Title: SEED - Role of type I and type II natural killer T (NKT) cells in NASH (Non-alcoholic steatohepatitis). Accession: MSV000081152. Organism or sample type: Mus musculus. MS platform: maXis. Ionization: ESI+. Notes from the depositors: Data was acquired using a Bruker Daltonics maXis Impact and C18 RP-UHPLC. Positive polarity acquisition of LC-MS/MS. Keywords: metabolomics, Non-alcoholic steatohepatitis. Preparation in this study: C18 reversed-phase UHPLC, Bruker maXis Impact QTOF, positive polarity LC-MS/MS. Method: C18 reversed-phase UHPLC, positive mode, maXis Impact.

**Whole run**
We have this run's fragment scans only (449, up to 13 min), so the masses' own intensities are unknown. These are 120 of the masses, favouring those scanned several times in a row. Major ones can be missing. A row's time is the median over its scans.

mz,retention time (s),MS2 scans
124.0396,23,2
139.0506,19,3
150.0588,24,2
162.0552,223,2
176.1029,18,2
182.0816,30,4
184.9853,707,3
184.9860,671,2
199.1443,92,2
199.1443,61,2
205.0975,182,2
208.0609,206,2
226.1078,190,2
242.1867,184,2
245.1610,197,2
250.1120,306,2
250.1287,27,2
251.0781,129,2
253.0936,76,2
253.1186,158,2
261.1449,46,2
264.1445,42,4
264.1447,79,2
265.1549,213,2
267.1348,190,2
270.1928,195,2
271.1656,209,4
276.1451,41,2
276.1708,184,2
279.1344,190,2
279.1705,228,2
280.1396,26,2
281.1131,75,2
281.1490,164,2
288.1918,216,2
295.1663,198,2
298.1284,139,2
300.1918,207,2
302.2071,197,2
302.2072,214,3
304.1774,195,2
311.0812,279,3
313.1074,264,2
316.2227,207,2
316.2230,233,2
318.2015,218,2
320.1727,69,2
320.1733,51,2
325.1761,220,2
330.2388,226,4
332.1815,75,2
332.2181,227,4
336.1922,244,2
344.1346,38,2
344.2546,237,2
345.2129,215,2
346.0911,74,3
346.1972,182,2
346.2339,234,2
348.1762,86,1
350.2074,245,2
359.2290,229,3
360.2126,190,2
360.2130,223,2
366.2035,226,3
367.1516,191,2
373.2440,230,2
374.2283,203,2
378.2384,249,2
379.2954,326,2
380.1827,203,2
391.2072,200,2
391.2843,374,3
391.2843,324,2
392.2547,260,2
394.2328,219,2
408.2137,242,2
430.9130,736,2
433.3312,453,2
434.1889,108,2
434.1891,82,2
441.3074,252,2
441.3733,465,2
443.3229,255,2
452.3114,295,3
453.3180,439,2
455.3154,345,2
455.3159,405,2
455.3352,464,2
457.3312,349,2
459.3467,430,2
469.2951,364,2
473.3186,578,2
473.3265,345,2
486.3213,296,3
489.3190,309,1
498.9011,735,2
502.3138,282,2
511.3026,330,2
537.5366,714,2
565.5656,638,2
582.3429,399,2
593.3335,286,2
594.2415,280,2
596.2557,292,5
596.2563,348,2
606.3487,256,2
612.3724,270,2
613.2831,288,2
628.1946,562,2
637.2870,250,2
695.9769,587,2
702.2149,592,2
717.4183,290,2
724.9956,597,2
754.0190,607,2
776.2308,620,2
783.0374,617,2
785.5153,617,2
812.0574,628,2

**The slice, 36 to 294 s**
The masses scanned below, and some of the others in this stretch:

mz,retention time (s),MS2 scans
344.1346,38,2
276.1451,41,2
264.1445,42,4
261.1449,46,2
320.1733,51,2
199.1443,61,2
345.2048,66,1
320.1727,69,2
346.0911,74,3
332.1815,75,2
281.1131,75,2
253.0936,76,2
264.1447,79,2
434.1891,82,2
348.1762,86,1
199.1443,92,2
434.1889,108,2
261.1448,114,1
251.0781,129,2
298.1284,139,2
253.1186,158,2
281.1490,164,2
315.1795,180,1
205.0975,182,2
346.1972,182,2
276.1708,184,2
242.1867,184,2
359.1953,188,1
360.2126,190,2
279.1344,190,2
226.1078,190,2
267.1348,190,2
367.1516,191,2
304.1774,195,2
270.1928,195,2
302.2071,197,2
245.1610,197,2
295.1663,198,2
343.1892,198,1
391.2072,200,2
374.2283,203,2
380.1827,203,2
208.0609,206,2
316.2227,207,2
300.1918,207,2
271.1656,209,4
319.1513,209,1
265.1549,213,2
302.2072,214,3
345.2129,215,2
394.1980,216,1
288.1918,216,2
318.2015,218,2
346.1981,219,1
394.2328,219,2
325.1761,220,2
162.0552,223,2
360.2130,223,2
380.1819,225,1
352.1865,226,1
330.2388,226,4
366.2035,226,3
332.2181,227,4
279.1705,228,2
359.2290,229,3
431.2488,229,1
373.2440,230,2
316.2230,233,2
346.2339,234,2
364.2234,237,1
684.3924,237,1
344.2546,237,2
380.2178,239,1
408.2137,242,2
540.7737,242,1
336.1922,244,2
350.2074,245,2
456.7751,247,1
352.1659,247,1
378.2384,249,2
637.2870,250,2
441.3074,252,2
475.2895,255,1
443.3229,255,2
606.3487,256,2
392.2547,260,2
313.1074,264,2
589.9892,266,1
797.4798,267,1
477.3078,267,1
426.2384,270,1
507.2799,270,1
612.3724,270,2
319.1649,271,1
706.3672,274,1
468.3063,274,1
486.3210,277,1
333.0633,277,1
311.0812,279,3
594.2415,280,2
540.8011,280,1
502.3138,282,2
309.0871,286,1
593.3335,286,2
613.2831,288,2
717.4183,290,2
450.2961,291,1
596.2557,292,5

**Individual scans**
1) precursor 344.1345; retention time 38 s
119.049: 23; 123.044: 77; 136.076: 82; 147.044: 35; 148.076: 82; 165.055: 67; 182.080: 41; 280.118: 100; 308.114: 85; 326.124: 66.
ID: Fragments: 308.114 C15H18NO6+, 280.118 C14H18NO5+, 148.076 C9H10NO+. [M+H]+ of C15H21NO8; probably N-Fructosyl tyrosine, O=C(O)C(Cc1ccc(O)cc1)NCC1(O)OC(CO)C(O)C1O or a near isomer. Confidence 0.79. Class: Carboxylic acids and derivatives.
Possible structures for C15H21NO8 [M+H]+ (probability):
N-(1-deoxy-fructopyranos-1-yl)-tyrosine betaine, O=C(O)C(Cc1ccc(O)cc1)NCC1(O)OCC(O)C(O)C1O: 16%
N-Fructosyl tyrosine, O=C(O)C(Cc1ccc(O)cc1)NCC1(O)OC(CO)C(O)C1O: 16%
O=C(O)C(Cc1ccc(O)cc1)NCC(=O)C(O)C(O)C(O)CO: 4%
something else: 64%

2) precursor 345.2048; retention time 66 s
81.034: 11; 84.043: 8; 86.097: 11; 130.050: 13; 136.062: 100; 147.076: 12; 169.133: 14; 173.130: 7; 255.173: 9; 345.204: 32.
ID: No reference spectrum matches. Formula: undetermined. By mass alone: 136.062 C5H6N5+, 130.050 C5H8NO3+, 86.097 C5H12N+, 81.034 C5H5O+.

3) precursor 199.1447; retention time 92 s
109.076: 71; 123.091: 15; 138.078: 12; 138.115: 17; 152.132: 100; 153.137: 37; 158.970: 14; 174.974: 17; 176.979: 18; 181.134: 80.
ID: Tentative composition C10H19N2O2+. The call may need more than this one scan. Confidence 0.71.

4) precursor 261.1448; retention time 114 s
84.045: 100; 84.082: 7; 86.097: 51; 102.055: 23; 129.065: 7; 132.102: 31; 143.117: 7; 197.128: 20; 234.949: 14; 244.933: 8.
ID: Tentative composition C11H21N2O5+. The call may need more than this one scan. Confidence 0.81.

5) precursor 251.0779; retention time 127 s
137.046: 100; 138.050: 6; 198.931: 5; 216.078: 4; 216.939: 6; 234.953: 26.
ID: Tentative composition C10H11N4O4+. Confidence 0.65.
Possible structures (probability):
O=c1[nH]cnc2c1ncn2C1C=C(O)C(CO)O1 as [M+H]+ (in silico): 10%
Inosine, O=c1nc[nH]c2c1ncn2C1OC(CO)C(O)C1O as [M+H-H2O]+: 7%
O=c1[nH]cnc2c1ncn2C1OC(CO)=CC1O as [M+H]+: 7%
something else: 76%

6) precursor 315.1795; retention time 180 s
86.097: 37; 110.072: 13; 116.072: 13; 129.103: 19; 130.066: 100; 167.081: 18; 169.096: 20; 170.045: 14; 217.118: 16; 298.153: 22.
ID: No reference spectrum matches. Ranked ion formulas (unconfirmed): C15H24N4NaO2+ 0.11. Mass differences fit NH3 to 298.153. By mass alone: 130.066 C9H8N+, 129.103 C6H13N2O+, 86.097 C5H12N+.

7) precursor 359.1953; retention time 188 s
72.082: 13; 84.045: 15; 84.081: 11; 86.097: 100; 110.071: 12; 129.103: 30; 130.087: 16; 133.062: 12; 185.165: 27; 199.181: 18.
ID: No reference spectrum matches. Formula: undetermined. By mass alone: 129.103 C6H13N2O+, 110.071 C5H8N3+, 86.097 C5H12N+, 84.081 C5H10N+, 84.045 C4H6NO+.

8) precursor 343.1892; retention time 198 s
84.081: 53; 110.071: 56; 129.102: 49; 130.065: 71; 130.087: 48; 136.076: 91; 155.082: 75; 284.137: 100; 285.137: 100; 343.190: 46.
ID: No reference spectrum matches. Formula: undetermined. By mass alone: 155.082 C7H11N2O2+, 136.076 C8H10NO+, 130.065 C9H8N+, 110.071 C5H8N3+, 84.081 C5H10N+.

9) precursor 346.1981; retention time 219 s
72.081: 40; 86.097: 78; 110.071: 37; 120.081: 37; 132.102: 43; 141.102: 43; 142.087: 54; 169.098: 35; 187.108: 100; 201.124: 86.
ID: [M+H]+ of C15H27N3O6; a weak lead is Leu-Asp-Val, CC(C)CC(N)C(=O)NC(CC(=O)O)C(=O)NC(C(=O)O)C(C)C or something close to it. Confidence 0.51.

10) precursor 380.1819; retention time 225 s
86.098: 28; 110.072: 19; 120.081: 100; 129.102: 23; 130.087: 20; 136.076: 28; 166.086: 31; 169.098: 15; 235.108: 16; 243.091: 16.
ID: Ion C18H26N3O6+, likely [M+H]+ of C18H25N3O6; structure open. Confidence 0.94.
Possible structures for C18H25N3O6 [M+H]+ (probability):
Val-Asp-Phe, CC(C)C(N)C(=O)NC(CC(=O)O)C(=O)NC(Cc1ccccc1)C(=O)O: 18%
something else: 82%

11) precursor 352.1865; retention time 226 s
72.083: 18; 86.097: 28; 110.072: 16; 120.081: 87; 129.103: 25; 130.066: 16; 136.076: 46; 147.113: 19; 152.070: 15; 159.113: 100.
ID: Ion C17H26N3O5+, likely [M+H]+ of C17H25N3O5; structure open. Confidence 0.89.

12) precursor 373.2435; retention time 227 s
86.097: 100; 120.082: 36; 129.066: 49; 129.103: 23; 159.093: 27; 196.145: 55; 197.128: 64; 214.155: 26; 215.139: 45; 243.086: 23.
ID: Ion C17H33N4O5+, likely [M+H]+ of C17H32N4O5; structure open. Confidence 0.96.

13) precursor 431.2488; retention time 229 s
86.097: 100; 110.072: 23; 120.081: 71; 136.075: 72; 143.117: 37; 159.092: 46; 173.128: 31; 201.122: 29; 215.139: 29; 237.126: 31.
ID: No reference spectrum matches. Formula: undetermined. By mass alone: 159.092 C10H11N2+, 86.097 C5H12N+.

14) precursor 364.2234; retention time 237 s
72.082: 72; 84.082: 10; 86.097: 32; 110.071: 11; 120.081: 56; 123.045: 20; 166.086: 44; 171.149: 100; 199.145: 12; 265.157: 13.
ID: Ion C19H30N3O4+, likely [M+H]+ of C19H29N3O4; structure open. Confidence 0.97. Class: Polypeptides.
Possible structures for C19H29N3O4 [M+H]+ (probability):
Val-Val-Phe, CC(C)C(N)C(=O)NC(C(=O)NC(Cc1ccccc1)C(=O)O)C(C)C: 29%
something else: 71%

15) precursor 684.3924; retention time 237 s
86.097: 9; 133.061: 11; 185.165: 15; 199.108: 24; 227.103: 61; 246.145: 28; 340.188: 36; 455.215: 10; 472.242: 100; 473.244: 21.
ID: Fragments: 472.242 C20H34N5O8+, 246.145 C10H20N3O4+, 199.108 C9H15N2O3+, 185.165 C10H21N2O+. Ion C31H54N7O10+, likely [M+H]+ of C31H53N7O10; structure open. Confidence 0.98. Class: Carboxylic acids and derivatives.

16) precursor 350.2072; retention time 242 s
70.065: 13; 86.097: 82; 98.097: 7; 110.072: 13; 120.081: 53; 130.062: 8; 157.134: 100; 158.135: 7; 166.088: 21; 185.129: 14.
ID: Ion C18H28N3O4+, likely [M+H]+ of C18H27N3O4; structure open. Confidence 0.95. Class: Polypeptides.
Possible structures for C18H27N3O4 [M+H]+ (probability):
Leu-Ala-Phe, CC(C)CC(N)C(=O)NC(C)C(=O)NC(Cc1ccccc1)C(=O)O: 8%
Ala-Ile-Phe, CCC(C)C(NC(=O)C(C)N)C(=O)NC(Cc1ccccc1)C(=O)O: 4%
something else: 88%

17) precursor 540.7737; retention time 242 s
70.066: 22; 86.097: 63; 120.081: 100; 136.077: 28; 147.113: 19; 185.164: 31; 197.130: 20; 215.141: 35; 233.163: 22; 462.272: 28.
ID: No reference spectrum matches. Formula: undetermined. By mass alone: 147.113 C6H15N2O2+.

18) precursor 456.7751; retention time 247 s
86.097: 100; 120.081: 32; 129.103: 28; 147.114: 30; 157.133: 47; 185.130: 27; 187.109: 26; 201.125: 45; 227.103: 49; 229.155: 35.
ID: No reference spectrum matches. Formula: undetermined. By mass alone: 129.103 C6H13N2O+, 86.097 C5H12N+.

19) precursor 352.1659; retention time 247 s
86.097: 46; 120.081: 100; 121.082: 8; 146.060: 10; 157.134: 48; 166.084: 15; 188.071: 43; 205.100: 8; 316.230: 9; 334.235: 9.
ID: Level 3: C20H21N3O3 | [M+H]+ | H-phe-trp-oh or isomer | c1ccc2[nH]cc(CC(NC(=O)C(N)Cc3ccccc3)C(=O)O)c2c1. (Organic acids and derivatives / Carboxylic acids and derivatives)

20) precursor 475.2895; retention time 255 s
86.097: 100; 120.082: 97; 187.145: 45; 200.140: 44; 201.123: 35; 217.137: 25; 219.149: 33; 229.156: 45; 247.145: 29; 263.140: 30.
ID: Tentative composition C25H39N4O5+. Confidence 0.64.

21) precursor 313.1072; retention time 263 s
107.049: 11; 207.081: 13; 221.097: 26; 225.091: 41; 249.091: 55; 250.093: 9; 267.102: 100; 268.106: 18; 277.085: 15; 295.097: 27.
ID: Ion C18H17O5+, likely [M+H]+ of C18H16O5; structure open. Confidence 0.88.

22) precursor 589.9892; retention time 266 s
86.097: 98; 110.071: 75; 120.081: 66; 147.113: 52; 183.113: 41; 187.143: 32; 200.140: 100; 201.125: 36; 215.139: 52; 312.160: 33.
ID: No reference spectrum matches. Formula: undetermined. By mass alone: 147.113 C6H15N2O2+, 110.071 C5H8N3+, 86.097 C5H12N+.

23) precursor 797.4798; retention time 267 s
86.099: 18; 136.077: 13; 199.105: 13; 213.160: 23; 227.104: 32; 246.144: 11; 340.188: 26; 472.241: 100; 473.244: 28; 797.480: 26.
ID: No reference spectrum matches. Formula: undetermined. By mass alone: 136.077 C8H10NO+.

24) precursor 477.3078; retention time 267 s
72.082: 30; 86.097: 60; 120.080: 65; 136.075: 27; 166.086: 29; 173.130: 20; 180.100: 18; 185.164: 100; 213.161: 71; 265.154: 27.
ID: Ion C25H41N4O5+, likely [M+H]+ of C25H40N4O5; structure open. Confidence 0.89. Class: Polypeptides.
Possible structures for C25H40N4O5 [M+H]+ (probability):
CC(C)CC(N)C(=O)NC(C(=O)NC(C(=O)NC(Cc1ccccc1)C(=O)O)C(C)C)C(C)C (in silico): 10%
CCC(C)C(N)C(=O)NC(C(=O)NC(C(=O)NC(Cc1ccccc1)C(=O)O)C(C)C)C(C)C (in silico): 4%
CC(C)CC(NC(=O)C(N)C(C)C)C(=O)NC(C(=O)NC(Cc1ccccc1)C(=O)O)C(C)C (in silico): 3%
something else: 83%

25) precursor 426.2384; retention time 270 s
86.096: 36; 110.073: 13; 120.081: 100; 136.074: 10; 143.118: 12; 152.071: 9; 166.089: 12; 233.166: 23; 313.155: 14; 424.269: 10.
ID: Assigned ions: 313.155 C18H21N2O3+, 233.166 C14H21N2O+, 152.071 C8H10NO2+, 143.118 C7H15N2O+, 86.096 C5H12N+. [M+H]+ of C24H31N3O4; a weak lead is Leu-Phe-Phe, CC(C)CC(N)C(=O)NC(Cc1ccccc1)C(=O)NC(Cc1ccccc1)C(=O)O or something close to it. Confidence 0.51. Class: Polypeptides.
Possible structures for C24H31N3O4 [M+H]+ (probability):
Leu-Phe-Phe, CC(C)CC(N)C(=O)NC(Cc1ccccc1)C(=O)NC(Cc1ccccc1)C(=O)O: 15%
Phe-Leu-Phe, CC(C)CC(NC(=O)C(N)Cc1ccccc1)C(=O)NC(Cc1ccccc1)C(=O)O: 6%
Ile-Phe-Phe, CCC(C)C(N)C(=O)NC(Cc1ccccc1)C(=O)NC(Cc1ccccc1)C(=O)O: 3%
something else: 76%

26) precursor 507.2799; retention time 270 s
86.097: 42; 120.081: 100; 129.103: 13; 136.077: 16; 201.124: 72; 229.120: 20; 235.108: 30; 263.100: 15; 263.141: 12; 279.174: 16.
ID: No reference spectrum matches. Formula: undetermined. By mass alone: 86.097 C5H12N+.

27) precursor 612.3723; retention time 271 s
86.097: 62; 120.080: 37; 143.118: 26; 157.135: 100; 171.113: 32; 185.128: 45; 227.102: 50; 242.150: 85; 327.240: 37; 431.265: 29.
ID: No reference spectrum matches. Formula: undetermined. By mass alone: 171.113 C8H15N2O2+, 86.097 C5H12N+.

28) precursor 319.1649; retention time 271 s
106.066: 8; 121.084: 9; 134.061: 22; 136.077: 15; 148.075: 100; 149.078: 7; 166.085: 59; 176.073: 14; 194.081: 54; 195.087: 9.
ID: Assigned product ions: 194.081 C10H12NO3+, 148.075 C9H10NO+, 134.061 C8H8NO+. Ion C17H23N2O4+, likely [M+H]+ of C17H22N2O4; structure open. Confidence 0.87.

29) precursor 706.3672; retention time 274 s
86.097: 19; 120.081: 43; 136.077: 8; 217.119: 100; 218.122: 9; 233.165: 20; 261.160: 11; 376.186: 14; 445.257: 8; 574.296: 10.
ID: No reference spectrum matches. Formula: undetermined. By mass alone: 86.097 C5H12N+.

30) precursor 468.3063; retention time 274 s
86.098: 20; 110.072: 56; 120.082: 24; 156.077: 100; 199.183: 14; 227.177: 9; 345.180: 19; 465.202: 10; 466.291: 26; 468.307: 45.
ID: Tentative composition C24H42N3O6+. A better scan would help confirm this. Confidence 0.73.
Possible structures for C24H41N3O6 [M+H]+ (probability):
CCCCCCCCC1OOC(CCCCCCCC(=O)NC(Cc2cnc[nH]2)C(=O)O)O1 (in silico): 10%
something else: 90%

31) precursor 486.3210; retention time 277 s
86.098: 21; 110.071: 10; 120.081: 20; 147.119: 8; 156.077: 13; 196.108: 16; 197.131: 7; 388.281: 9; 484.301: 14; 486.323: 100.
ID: Tentative composition C29H44NO5+. A better scan would help confirm this.

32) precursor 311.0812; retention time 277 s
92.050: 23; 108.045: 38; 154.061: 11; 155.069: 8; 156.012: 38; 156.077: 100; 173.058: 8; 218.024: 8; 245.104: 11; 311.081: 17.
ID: [M+H]+ of C12H14N4O4S, probably Sulfadimethoxine, COc1cc(NS(=O)(=O)c2ccc(N)cc2)nc(OC)n1. Confidence 0.79. Class: Benzene and substituted derivatives.
Possible structures for C12H14N4O4S [M+H]+ (probability):
Sulfadimethoxine, COc1cc(NS(=O)(=O)c2ccc(N)cc2)nc(OC)n1: 79%
sulphamoprine, COc1cc(OC)nc(NS(=O)(=O)c2ccc(N)cc2)n1: 9%
Sulfadoxine, COc1ncnc(NS(=O)(=O)c2ccc(N)cc2)c1OC: 5%
something else: 7%

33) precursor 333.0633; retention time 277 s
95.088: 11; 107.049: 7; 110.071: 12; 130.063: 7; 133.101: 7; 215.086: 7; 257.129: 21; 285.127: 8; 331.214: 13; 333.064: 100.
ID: Comes out with scan 32, and together they fit one molecule, C12H14N4O4S, as [M+H]+ there and [M+Na]+ here. That would make the ion C12H14N4NaO4S+.

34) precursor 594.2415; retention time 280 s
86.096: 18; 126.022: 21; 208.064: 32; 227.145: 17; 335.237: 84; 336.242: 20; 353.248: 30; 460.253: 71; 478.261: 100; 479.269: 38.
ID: Assigned ions: 479.269 C23H43O8S+, 460.253 C22H38NO9+, 335.237 C24H31O+. Ion C26H44NO10S2+, likely [M+H]+ of C26H43NO10S2; structure open. Confidence 0.83. Class: Steroids and steroid derivatives.
Possible structures for C26H43NO10S2 [M+H]+ (probability):
CC(CCC(=O)NCCS(=O)(=O)O)C1CCC2C3C(=O)CC4CC(OS(=O)(=O)O)CCC4(C)C3CC(O)C12C (in silico): 4%
CC(CCC(=O)NCCS(=O)(=O)O)C1CCC2C3C(OS(=O)(=O)O)CC4CC(=O)CCC4(C)C3CC(O)C12C (in silico): 3%
CC(CCC(=O)NCCS(=O)(=O)O)C1CCC2C3C(O)CC4CC(=O)CCC4(C)C3CC(OS(=O)(=O)O)C12C (in silico): 3%
something else: 90%

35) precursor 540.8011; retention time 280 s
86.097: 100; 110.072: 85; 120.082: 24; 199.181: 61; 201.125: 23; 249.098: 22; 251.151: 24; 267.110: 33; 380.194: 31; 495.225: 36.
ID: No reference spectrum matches. Formula: undetermined.

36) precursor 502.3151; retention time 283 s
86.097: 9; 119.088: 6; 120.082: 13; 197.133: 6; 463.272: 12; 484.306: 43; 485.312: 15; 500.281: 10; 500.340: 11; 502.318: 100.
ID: Tentative composition C27H45NNaO6+. Confidence 0.79.

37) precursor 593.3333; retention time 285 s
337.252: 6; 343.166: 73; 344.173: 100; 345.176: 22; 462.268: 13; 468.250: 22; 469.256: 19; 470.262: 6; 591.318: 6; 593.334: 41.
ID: Ion C33H45N4O6+, likely [M+H]+ of C33H44N4O6; structure open. Confidence 0.87. Class: Tetrapyrroles and derivatives.
Possible structures for C33H44N4O6 [M+H]+ (probability):
CCC1=C(C)C(=O)NC1CC1=NC(=Cc2[nH]c(CC3NC(=O)C(CC)C3C)c(C)c2CCC(=O)O)C(CCC(=O)O)=C1C (in silico): 12%
CCC=C(C)C(Cc1[nH]c(C=C2N=C(CC3NC(=O)C(C)=C3CC)C(C)=C2CCC(=O)O)c(CCC(=O)O)c1C)NC=O: 4%
something else: 84%

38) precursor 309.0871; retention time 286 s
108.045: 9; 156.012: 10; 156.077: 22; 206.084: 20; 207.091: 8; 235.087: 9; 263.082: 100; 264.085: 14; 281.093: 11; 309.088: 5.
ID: [M+H]+ of C17H12N2O4, probably Flazin, O=C(O)c1cc2c([nH]c3ccccc32)c(-c2ccc(CO)o2)n1. Confidence 0.80. Class: Harmala alkaloids.
Possible structures for C17H12N2O4 [M+H]+ (probability):
Flazin, O=C(O)c1cc2c([nH]c3ccccc32)c(-c2ccc(CO)o2)n1: 80%
something else: 20%

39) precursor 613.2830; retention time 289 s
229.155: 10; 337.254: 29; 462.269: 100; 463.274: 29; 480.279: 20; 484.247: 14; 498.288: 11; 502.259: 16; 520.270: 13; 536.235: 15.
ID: Tentative composition C26H49N2O10S2+. Confidence 0.71.
Possible structures for C26H45NO10S2 [M+NH4]+ (probability):
3-Sulfocholyltaurine, CC(CCC(=O)NCCS(=O)(=O)O)C1CCC2C3C(O)CC4CC(OS(=O)(=O)O)CCC4(C)C3CC(O)C12C: 42%
CC(CCC(=O)NCCS(=O)(=O)O)C1CCC2C3C(OS(=O)(=O)O)CC4CC(O)CCC4(C)C3CC(O)C12C: 6%
something else: 52%

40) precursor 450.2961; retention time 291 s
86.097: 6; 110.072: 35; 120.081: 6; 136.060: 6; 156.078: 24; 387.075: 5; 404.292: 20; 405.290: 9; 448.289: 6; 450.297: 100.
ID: Ion C24H40N3O5+, likely [M+H]+ of C24H39N3O5; structure open. Confidence 0.78. Class: Carboxylic acids and derivatives.

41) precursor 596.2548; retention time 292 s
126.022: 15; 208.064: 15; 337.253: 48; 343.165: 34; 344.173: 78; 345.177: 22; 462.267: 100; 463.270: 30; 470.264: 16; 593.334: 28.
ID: [M+H]+ of C26H45NO10S2; a weak lead is 3-Sulfocholyltaurine, CC(CCC(=O)NCCS(=O)(=O)O)C1CCC2C3C(O)CC4CC(OS(=O)(=O)O)CCC4(C)C3CC(O)C12C or something close to it. Confidence 0.52. Class: Steroids and steroid derivatives.
Possible structures for C26H45NO10S2 [M+H]+ (probability):
3-Sulfocholyltaurine, CC(CCC(=O)NCCS(=O)(=O)O)C1CCC2C3C(O)CC4CC(OS(=O)(=O)O)CCC4(C)C3CC(O)C12C: 42%
CC(CCC(=O)NCCS(=O)(=O)O)C1CCC2C3C(OS(=O)(=O)O)CC4CC(O)CCC4(C)C3CC(O)C12C: 6%
something else: 52%

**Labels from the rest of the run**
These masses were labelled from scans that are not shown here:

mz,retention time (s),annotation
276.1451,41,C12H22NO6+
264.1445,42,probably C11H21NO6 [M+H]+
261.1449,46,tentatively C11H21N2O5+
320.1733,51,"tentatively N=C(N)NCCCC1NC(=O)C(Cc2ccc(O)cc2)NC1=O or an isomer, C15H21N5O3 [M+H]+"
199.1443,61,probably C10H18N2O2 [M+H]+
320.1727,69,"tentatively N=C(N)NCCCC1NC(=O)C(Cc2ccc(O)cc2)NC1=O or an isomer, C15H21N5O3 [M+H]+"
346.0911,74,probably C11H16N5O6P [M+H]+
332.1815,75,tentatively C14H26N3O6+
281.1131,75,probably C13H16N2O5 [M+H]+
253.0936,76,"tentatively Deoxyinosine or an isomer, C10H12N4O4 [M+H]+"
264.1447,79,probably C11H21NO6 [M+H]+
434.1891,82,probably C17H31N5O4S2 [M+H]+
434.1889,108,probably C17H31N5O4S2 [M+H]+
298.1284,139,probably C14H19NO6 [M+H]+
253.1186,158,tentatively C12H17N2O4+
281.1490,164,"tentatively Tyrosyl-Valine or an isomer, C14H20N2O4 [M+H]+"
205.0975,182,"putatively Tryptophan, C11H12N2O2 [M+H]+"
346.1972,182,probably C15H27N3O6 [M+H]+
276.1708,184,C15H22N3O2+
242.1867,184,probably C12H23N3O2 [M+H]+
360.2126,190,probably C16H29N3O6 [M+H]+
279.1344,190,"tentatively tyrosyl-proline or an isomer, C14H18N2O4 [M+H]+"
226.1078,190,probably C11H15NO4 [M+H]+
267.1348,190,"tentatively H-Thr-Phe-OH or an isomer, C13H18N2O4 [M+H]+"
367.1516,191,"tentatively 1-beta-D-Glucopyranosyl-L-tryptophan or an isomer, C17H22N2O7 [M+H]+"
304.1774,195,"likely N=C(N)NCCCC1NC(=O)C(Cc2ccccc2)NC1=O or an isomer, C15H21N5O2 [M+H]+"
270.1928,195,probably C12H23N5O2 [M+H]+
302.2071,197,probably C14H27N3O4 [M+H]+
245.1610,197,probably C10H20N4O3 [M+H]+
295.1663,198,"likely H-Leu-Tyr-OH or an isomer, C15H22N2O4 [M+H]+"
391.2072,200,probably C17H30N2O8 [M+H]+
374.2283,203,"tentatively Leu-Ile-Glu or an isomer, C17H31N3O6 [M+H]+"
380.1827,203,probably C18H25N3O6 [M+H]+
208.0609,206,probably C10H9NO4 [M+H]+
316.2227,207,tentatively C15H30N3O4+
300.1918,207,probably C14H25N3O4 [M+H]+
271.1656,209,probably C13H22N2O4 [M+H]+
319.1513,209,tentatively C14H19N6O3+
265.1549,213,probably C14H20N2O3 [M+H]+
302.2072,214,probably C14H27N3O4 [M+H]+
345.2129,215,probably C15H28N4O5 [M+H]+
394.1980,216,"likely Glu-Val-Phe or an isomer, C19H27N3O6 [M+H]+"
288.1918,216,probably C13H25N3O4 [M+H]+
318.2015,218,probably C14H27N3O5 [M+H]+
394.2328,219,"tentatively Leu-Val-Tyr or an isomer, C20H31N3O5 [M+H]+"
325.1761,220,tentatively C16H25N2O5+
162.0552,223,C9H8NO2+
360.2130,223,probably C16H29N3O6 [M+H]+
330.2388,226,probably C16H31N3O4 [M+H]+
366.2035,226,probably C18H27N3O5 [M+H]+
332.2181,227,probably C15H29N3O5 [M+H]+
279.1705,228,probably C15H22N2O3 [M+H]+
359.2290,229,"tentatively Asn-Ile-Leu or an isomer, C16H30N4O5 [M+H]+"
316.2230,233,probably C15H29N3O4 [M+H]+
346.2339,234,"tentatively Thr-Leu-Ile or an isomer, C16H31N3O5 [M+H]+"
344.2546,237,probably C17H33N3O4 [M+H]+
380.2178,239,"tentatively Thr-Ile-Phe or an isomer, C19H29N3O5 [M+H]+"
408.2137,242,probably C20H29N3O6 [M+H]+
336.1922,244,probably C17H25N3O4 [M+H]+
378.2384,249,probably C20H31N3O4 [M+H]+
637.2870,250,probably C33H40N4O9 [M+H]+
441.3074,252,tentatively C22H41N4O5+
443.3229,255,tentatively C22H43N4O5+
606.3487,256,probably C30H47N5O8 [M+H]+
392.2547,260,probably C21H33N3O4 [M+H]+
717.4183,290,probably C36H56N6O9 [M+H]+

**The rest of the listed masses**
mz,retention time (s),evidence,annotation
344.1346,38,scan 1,"likely N-Fructosyl tyrosine or an isomer, C15H21NO8 [M+H]+"
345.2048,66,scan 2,unknown
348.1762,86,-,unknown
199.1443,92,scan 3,tentatively C10H19N2O2+
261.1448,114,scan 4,tentatively C11H21N2O5+
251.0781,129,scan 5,tentatively C10H11N4O4+
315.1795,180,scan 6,unknown
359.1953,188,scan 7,unknown
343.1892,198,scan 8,unknown
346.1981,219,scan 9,"tentatively Leu-Asp-Val or an isomer, C15H27N3O6 [M+H]+"
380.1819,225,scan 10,probably C18H25N3O6 [M+H]+
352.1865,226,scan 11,probably C17H25N3O5 [M+H]+
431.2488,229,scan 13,unknown
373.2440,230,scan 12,probably C17H32N4O5 [M+H]+
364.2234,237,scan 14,probably C19H29N3O4 [M+H]+
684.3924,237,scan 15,probably C31H53N7O10 [M+H]+
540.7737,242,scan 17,unknown
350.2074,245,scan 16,probably C18H27N3O4 [M+H]+
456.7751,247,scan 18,unknown
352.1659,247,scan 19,"tentatively H-phe-trp-oh or an isomer, C20H21N3O3 [M+H]+"
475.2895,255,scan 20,tentatively C25H39N4O5+
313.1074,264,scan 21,probably C18H16O5 [M+H]+
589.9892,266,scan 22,unknown
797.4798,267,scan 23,unknown
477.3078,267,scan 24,probably C25H40N4O5 [M+H]+
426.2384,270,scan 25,"tentatively Leu-Phe-Phe or an isomer, C24H31N3O4 [M+H]+"
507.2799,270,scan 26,unknown
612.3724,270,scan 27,unknown
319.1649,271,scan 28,probably C17H22N2O4 [M+H]+
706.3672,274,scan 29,unknown
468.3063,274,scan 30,tentatively C24H42N3O6+
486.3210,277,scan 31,tentatively C29H44NO5+
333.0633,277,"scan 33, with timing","probably [M+Na]+ of the molecule that gives 311.0812 (likely Sulfadimethoxine), often an added standard"
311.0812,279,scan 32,"likely Sulfadimethoxine, C12H14N4O4S [M+H]+, often an added standard"
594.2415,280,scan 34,probably C26H43NO10S2 [M+H]+
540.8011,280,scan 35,unknown
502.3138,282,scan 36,tentatively C27H45NNaO6+
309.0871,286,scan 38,"likely Flazin, C17H12N2O4 [M+H]+"
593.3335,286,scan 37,probably C33H44N4O6 [M+H]+
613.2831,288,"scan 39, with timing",probably [M+NH4]+ of the molecule that gives 596.2557 (tentatively 3-Sulfocholyltaurine or an isomer)
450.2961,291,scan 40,probably C24H39N3O5 [M+H]+
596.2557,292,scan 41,"tentatively 3-Sulfocholyltaurine or an isomer, C26H45NO10S2 [M+H]+"

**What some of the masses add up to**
- At 279 s, 2 masses probably come from one molecule, likely Sulfadimethoxine (C12H14N4O4S), often an added standard: 311.0812 [M+H]+ and 333.0633 [M+Na]+.
- At 292 s, 2 masses probably come from one molecule, tentatively 3-Sulfocholyltaurine or an isomer (C26H45NO10S2): 596.2557 [M+H]+ and 613.2831 [M+NH4]+.